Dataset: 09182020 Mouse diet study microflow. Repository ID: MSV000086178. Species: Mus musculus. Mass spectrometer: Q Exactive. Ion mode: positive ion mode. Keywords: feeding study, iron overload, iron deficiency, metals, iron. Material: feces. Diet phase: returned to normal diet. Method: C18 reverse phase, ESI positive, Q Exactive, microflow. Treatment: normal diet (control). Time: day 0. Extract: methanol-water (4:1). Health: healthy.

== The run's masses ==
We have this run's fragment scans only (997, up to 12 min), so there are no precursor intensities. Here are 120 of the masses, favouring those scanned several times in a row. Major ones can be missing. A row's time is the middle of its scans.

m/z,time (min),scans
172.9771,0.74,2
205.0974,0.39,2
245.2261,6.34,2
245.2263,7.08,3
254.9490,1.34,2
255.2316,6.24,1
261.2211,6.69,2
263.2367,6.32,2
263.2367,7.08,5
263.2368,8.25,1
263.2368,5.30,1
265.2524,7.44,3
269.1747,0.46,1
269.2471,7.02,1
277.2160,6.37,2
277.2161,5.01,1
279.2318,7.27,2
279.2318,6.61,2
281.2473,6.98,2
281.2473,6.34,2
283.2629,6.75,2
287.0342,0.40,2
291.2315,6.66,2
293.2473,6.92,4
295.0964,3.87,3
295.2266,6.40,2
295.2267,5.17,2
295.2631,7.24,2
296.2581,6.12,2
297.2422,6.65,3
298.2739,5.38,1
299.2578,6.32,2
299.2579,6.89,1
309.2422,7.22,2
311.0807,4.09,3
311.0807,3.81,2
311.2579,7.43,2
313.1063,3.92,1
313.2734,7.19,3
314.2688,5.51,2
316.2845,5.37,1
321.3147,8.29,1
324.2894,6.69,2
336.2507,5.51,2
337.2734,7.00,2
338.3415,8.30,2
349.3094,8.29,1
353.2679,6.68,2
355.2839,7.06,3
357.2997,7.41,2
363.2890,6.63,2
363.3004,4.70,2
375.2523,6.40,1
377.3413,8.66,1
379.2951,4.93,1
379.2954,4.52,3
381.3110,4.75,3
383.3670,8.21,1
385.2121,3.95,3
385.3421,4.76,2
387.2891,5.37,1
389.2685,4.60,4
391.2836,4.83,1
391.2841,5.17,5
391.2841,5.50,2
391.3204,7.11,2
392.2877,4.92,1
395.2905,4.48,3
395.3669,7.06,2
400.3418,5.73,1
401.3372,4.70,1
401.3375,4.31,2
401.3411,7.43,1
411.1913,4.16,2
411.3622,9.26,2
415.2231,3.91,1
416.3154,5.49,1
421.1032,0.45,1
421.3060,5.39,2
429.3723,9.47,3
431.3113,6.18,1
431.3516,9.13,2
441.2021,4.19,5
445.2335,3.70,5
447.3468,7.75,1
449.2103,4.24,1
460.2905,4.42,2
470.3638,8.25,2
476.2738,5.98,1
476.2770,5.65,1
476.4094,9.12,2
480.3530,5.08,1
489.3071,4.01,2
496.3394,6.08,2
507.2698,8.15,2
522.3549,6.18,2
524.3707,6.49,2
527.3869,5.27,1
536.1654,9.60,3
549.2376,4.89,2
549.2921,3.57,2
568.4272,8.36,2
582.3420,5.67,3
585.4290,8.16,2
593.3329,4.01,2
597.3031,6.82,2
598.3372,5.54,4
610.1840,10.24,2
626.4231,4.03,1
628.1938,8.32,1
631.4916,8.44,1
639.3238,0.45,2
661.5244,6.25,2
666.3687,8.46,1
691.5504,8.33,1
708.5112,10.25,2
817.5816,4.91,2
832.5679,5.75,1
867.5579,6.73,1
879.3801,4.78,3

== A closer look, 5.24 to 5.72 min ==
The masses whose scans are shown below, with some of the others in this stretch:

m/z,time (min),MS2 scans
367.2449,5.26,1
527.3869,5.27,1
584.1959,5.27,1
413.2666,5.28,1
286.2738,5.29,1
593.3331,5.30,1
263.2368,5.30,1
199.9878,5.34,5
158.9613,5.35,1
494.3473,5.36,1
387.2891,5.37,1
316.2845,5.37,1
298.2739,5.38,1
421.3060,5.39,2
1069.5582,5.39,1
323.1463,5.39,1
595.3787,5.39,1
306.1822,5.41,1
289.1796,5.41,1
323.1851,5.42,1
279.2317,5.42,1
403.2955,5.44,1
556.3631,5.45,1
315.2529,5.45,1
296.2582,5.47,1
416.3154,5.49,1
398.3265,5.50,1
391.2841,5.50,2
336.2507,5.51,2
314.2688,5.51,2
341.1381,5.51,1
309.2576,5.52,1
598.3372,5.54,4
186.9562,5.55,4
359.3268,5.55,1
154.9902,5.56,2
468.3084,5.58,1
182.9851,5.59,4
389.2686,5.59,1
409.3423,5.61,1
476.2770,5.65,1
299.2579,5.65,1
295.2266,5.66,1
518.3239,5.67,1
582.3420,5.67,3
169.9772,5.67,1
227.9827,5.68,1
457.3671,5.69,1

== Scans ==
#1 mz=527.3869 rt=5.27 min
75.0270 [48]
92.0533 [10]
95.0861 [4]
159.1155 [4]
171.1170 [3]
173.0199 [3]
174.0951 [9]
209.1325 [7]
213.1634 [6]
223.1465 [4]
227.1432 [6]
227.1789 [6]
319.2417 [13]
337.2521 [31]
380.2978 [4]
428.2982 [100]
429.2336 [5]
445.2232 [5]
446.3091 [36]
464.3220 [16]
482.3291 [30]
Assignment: C29H55N2O4S+; most likely C29H51NO4S as [M+NH4]+. No structure assigned. Estimated probability 0.72. Likely class: Steroids and steroid derivatives.
Fragment ions: 75.0270 C3H7S+ | 92.0533 C3H10NS+ | 174.0951 C8H16NOS+ | 213.1634 C16H21+ | 227.1432 C16H19O+ | 319.2417 C16H35N2O2S+ | 337.2521 C16H37N2O3S+ (C13H18O lost) | 428.2982 C27H42NOS+ | 446.3091 C27H44NO2S+

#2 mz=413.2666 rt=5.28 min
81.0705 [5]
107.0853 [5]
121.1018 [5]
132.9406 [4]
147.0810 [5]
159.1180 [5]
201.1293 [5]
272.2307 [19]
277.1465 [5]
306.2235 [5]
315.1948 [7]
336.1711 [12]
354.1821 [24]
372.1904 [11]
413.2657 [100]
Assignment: Ion formula probably C24H38NaO4+. A better scan would help confirm this.

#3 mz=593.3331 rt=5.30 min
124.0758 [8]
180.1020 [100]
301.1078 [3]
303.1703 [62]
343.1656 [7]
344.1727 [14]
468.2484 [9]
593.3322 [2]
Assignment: Likely Urobilinogen, CCC1=C(C)C(Cc2[nH]c(Cc3[nH]c(CC4NC(=O)C(C)=C4CC)c(C)c3CCC(=O)O)c(CCC(=O)O)c2C)NC1=O (C33H44N4O6, [M+H]+). Estimated probability 0.70. Likely class: Tetrapyrroles and derivatives.
Fragment ions: 124.0758 C7H10NO+ | 180.1020 C10H14NO2+ | 303.1703 C17H23N2O3+ | 343.1656 C19H23N2O4+ | 593.3322 C33H45N4O6+ precursor
Candidates for C33H44N4O6 [M+H]+, with the chance of each: Urobilinogen, CCC1=C(C)C(Cc2[nH]c(Cc3[nH]c(CC4NC(=O)C(C)=C4CC)c(C)c3CCC(=O)O)c(CCC(=O)O)c2C)NC1=O (70%) | CCC1=C(C)C(Cc2[nH]c(Cc3[nH]c(CC4NC(=O)C(CC)=C4C)c(C)c3CCC(=O)O)c(CCC(=O)O)c2C)NC1=O (6%) | something else (24%)

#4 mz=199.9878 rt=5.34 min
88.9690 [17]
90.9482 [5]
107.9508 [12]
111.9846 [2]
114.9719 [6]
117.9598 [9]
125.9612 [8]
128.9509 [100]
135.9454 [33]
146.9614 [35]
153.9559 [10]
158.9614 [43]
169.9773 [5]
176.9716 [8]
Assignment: Reads as inorganic or metal-containing ion. Estimated probability 0.80.

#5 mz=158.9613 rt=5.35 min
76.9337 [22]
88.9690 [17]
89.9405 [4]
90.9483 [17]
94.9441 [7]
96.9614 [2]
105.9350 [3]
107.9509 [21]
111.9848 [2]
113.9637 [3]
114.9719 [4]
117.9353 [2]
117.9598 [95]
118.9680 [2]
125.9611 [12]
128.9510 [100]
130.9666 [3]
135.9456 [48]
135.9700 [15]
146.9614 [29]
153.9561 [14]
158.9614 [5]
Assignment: Reads as salt cluster ion. Estimated probability 0.80.

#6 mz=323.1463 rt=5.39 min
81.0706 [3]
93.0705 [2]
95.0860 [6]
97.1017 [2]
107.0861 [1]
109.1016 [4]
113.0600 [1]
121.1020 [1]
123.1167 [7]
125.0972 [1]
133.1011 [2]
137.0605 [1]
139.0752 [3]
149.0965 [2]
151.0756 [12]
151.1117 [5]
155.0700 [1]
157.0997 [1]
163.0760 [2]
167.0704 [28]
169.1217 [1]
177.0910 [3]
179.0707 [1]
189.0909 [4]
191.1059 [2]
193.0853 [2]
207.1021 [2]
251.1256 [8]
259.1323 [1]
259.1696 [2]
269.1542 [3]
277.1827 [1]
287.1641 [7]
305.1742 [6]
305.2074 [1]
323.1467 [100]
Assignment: C15H24NaO6+; most likely C15H24O6 as [M+Na]+. No structure assigned. A better scan would help confirm this. Estimated probability 0.81.
Fragment ions: 81.0706 C6H9+ | 93.0705 C7H9+ | 95.0860 C7H11+ | 97.1017 C7H13+ | 107.0861 C8H11+ | 109.1016 C8H13+ | 123.1167 C9H15+ | 133.1011 C10H13+ (C5H11NaO6 lost) | 137.0605 C8H9O2+ (C7H15NaO4 lost) | 139.0752 C8H11O2+ (C7H13NaO4 lost) | 149.0965 C10H13O+ (C5H11NaO5 lost) | 151.0756 C9H11O2+ (C6H13NaO4 lost) | 151.1117 C10H15O+ (C5H9NaO5 lost) | 155.0700 C8H11O3+ (C7H13NaO3 lost) | 163.0760 C10H11O2+ | 167.0704 C9H11O3+ (C6H13NaO3 lost) | 169.1217 C10H17O2+ (C5H7NaO4 lost) | 177.0910 C11H13O2+ | 179.0707 C10H11O3+ | 189.0909 C12H13O2+ | 207.1021 C12H15O3+ | 251.1256 C12H20NaO4+ (C3H4O2 lost) | 323.1467 C15H24NaO6+ precursor

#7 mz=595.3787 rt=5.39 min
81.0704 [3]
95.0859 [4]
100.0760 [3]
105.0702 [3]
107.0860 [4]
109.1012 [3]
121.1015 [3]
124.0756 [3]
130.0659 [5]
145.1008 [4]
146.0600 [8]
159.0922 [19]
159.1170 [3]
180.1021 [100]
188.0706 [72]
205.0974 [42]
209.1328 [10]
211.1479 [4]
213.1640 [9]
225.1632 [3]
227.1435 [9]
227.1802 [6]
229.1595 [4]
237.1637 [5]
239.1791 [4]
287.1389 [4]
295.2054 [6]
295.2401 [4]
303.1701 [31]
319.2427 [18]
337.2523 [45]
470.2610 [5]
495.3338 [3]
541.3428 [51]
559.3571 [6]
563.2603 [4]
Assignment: By mass alone: 159.0922 C10H11N2+, 146.0600 C9H8NO+. Possible markers: 159.0922 (tryptophan immonium).

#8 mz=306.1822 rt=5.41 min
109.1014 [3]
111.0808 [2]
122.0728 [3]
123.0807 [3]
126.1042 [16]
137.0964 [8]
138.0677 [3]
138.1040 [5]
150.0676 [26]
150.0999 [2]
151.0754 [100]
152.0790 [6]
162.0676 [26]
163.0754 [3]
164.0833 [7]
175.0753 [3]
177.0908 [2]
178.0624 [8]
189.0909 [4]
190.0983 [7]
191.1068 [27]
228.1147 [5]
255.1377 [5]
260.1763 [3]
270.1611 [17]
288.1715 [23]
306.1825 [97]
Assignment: Neutral losses: H2O to 288.1715, 2 H2O to 270.1611. By mass alone: 137.0964 C9H13O+.

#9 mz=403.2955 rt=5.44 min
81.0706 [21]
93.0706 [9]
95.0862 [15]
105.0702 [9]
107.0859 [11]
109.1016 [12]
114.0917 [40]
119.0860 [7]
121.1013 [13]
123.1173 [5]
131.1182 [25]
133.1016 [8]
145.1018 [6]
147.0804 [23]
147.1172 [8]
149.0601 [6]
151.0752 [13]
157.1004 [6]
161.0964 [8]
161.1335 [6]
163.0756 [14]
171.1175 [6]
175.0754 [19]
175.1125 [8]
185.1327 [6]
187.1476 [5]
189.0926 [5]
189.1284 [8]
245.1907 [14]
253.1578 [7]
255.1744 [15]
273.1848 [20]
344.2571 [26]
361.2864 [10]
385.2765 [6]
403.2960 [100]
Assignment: Ion formula probably C24H39N2O3+. Estimated probability 0.52.
Fragment ions: 81.0706 C6H9+ | 93.0706 C7H9+ | 95.0862 C7H11+ | 105.0702 C8H9+ | 107.0859 C8H11+ | 109.1016 C8H13+ | 114.0917 C6H12NO+ | 119.0860 C9H11+ | 123.1173 C9H15+ | 131.1182 C6H15N2O+ | 133.1016 C10H13+ | 145.1018 C11H13+ | 147.0804 C10H11O+ | 147.1172 C11H15+ | 149.0601 C9H9O2+ | 151.0752 C9H11O2+ | 161.0964 C11H13O+ | 161.1335 C12H17+ | 163.0756 C10H11O2+ | 171.1175 C13H15+ | 175.0754 C11H11O2+ | 175.1125 C12H15O+ | 185.1327 C14H17+ | 187.1476 C14H19+ | 189.1284 C13H17O+ | 245.1907 C17H25O+ (C7H14N2O2 lost) | 255.1744 C18H23O+ (C6H16N2O2 lost) | 273.1848 C18H25O2+ (C6H14N2O lost) | 361.2864 C22H37N2O2+ (C2H2O lost) | 403.2960 C24H39N2O3+ precursor

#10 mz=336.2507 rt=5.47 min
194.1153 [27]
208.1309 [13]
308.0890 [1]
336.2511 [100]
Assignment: C18H35NNaO3+; most likely C18H35NO3 as [M+Na]+. No structure assigned. Estimated probability 0.75. Likely class: Carboxylic acids and derivatives.
Fragment ions: 194.1153 C9H17NNaO2+ (C9H18O lost) | 208.1309 C10H19NNaO2+ (C8H16O lost) | 336.2511 C18H35NNaO3+ precursor
Candidates for C18H35NO3 [M+Na]+, with the chance of each: N-palmitoylglycine, CCCCCCCCCCCCCCCC(=O)NCC(=O)O (27%) | 9-(nonanoylamino)nonanoic Acid, CCCCCCCCC(=O)NCCCCCCCCC(=O)O (4%) | something else (69%)

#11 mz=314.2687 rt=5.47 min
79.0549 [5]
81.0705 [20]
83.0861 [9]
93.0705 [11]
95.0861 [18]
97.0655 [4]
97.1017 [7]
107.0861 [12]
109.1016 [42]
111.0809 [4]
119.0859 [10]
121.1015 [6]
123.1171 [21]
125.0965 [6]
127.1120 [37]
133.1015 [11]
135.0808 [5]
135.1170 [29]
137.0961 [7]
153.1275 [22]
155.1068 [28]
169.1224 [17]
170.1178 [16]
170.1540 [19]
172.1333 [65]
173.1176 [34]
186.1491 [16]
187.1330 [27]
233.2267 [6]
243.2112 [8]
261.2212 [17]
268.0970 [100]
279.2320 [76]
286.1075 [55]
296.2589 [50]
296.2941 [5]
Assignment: Comes out with scan 10, and together they fit one molecule, C18H35NO3, as [M+Na]+ there and [M+H]+ here. That would make the ion C18H36NO3+.
Fragment ions: 79.0549 C6H7+ | 81.0705 C6H9+ | 83.0861 C6H11+ | 93.0705 C7H9+ | 95.0861 C7H11+ | 97.0655 C6H9O+ | 97.1017 C7H13+ | 107.0861 C8H11+ | 109.1016 C8H13+ | 111.0809 C7H11O+ | 119.0859 C9H11+ | 123.1171 C9H15+ (C9H21NO3 lost) | 125.0965 C8H13O+ (C10H23NO2 lost) | 127.1120 C8H15O+ (C10H21NO2 lost) | 133.1015 C10H13+ | 135.0808 C9H11O+ | 135.1170 C10H15+ | 137.0961 C9H13O+ | 153.1275 C10H17O+ (C8H19NO2 lost) | 155.1068 C9H15O2+ (C9H21NO lost) | 169.1224 C10H17O2+ (C8H19NO lost) | 170.1178 C9H16NO2+ (C9H20O lost) | 170.1540 C10H20NO+ (C8H16O2 lost) | 172.1333 C9H18NO2+ (C9H18O lost) | 173.1176 C9H17O3+ (C9H19N lost) | 186.1491 C10H20NO2+ (C8H16O lost) | 187.1330 C10H19O3+ (C8H17N lost) | 233.2267 C17H29+ | 243.2112 C18H27+ | 261.2212 C18H29O+ (2 H2O + NH3 lost) | 279.2320 C18H31O2+ (H2O + NH3 lost) | 296.2589 C18H34NO2+ (H2O lost)

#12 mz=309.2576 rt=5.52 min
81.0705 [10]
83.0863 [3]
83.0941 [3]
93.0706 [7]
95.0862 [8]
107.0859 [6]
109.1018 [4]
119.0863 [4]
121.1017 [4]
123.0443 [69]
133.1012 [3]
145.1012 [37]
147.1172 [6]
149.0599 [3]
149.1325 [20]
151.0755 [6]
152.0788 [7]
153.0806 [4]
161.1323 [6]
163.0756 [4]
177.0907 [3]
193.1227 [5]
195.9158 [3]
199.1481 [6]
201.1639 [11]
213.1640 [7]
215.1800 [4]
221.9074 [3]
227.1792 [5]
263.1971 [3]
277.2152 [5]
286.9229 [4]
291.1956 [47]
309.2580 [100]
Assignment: Ion formula C23H33+; adduct and structure open. May be an in-source fragment.

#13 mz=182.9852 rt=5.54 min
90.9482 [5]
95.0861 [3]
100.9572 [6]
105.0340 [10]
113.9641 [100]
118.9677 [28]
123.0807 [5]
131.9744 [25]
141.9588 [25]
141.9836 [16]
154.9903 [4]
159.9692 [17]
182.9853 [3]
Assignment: Reads as inorganic or metal-containing ion. Estimated probability 0.80.

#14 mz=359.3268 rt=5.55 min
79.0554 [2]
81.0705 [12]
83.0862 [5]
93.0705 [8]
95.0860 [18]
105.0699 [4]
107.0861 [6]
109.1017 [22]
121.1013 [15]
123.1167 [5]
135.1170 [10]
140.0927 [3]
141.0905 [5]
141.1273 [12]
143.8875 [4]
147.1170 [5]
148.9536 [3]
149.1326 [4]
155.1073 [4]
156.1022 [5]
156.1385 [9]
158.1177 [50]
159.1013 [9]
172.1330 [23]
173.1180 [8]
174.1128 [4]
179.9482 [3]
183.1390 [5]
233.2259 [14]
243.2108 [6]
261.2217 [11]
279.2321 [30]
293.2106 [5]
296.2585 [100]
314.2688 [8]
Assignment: Ion formula probably C20H43N2O3+. Estimated probability 0.67.
Fragment ions: 81.0705 C6H9+ | 83.0862 C6H11+ | 93.0705 C7H9+ | 95.0860 C7H11+ | 105.0699 C8H9+ | 107.0861 C8H11+ | 109.1017 C8H13+ | 123.1167 C9H15+ | 135.1170 C10H15+ | 141.0905 C8H13O2+ | 141.1273 C9H17O+ | 147.1170 C11H15+ | 156.1022 C8H14NO2+ | 156.1385 C9H18NO+ | 158.1177 C8H16NO2+ | 159.1013 C8H15O3+ | 172.1330 C9H18NO2+ (C11H25NO lost) | 173.1180 C9H17O3+ (C11H26N2 lost) | 174.1128 C8H16NO3+ (C12H27N lost) | 183.1390 C11H19O2+ | 296.2585 C18H34NO2+ | 314.2688 C18H36NO3+ (C2H7N lost)

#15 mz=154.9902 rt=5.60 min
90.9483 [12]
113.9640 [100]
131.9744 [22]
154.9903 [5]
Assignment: Reads as inorganic or metal-containing ion. Estimated probability 0.80.

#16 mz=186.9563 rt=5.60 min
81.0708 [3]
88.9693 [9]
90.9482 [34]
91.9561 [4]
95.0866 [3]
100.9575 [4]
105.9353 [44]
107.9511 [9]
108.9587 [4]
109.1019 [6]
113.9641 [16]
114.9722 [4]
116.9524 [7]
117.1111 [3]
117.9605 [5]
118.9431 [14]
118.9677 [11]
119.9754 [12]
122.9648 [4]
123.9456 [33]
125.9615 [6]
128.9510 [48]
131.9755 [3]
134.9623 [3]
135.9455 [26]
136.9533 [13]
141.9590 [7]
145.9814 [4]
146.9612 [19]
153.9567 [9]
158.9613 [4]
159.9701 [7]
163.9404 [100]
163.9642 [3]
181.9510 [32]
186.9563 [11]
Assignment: Reads as inorganic or metal-containing ion. Estimated probability 0.80.

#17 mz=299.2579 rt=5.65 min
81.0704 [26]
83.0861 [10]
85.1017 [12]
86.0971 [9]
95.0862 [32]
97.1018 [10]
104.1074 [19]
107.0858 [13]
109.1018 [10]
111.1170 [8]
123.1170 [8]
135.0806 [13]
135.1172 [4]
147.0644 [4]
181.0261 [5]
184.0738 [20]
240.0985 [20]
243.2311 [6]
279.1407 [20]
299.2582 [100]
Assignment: By mass alone: 123.1170 C9H15+, 111.1170 C8H15+, 109.1018 C8H13+, 97.1018 C7H13+, 95.0862 C7H11+, 86.0971 C5H12N+, 85.1017 C6H13+, 83.0861 C6H11+, 81.0704 C6H9+.

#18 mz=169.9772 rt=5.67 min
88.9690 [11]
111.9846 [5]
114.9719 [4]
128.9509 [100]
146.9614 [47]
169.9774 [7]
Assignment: Reads as inorganic or metal-containing ion. Estimated probability 0.80.

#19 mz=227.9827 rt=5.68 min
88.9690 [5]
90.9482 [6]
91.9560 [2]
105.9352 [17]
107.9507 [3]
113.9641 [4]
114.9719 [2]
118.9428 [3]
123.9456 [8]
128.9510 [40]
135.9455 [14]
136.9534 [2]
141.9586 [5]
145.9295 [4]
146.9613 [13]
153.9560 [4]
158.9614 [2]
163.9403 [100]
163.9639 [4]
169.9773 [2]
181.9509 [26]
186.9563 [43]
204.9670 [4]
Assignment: Reads as inorganic or metal-containing ion. Estimated probability 0.80.

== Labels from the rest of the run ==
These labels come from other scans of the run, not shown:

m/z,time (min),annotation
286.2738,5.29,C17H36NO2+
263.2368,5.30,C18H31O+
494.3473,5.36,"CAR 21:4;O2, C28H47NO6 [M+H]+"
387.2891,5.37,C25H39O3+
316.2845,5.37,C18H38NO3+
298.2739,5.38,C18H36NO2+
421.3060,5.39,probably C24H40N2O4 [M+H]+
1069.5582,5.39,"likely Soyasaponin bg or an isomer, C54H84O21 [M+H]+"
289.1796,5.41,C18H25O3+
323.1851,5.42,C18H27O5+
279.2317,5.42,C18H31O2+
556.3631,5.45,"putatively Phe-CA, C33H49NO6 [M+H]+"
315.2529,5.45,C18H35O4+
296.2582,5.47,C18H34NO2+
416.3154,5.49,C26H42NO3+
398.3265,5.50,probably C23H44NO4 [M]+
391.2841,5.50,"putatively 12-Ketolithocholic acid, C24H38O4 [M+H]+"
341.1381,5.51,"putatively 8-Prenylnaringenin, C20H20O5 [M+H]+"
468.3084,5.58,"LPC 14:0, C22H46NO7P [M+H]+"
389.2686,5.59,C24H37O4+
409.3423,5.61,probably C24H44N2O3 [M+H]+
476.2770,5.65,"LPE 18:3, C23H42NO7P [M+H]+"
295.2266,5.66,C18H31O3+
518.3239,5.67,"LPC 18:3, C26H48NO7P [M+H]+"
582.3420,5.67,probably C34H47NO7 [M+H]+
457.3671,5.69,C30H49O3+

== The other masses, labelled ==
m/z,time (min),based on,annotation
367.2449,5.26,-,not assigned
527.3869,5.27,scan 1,probably C29H51NO4S [M+NH4]+
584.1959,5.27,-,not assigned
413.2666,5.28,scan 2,tentatively C24H38NaO4+
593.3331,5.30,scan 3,"likely Urobilinogen, C33H44N4O6 [M+H]+"
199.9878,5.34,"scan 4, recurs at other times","probably an inorganic or metal-containing ion (perhaps background, or a peak's tail)"
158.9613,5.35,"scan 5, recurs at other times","probably a salt cluster ion (perhaps background, or a peak's tail)"
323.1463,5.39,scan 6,probably C15H24O6 [M+Na]+
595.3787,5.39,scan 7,not assigned
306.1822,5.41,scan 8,not assigned
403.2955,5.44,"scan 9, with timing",probably [M+H-H2O]+ of the molecule that gives 421.3060 (C24H40N2O4)
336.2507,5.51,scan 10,probably C18H35NO3 [M+Na]+
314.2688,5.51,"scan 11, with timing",probably [M+H]+ of the molecule that gives 336.2507 (C18H35NO3)
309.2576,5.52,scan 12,probably C23H33+
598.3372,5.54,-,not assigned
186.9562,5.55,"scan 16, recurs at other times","probably an inorganic or metal-containing ion (perhaps background, or a peak's tail)"
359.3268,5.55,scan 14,tentatively C20H43N2O3+
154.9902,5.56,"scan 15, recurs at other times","probably an inorganic or metal-containing ion (perhaps background, or a peak's tail)"
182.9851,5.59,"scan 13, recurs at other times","probably an inorganic or metal-containing ion (perhaps background, or a peak's tail)"
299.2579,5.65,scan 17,not assigned
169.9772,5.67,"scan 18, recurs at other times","probably an inorganic or metal-containing ion (perhaps background, or a peak's tail)"
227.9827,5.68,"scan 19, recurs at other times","probably an inorganic or metal-containing ion (perhaps background, or a peak's tail)"

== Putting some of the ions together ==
- At 5.39 min, 2 masses probably come from one molecule, C24H40N2O4: 421.3060 [M+H]+ and 403.2955 [M+H-H2O]+.
- At 5.51 min, 2 masses probably come from one molecule, C18H35NO3: 336.2507 [M+Na]+ and 314.2688 [M+H]+.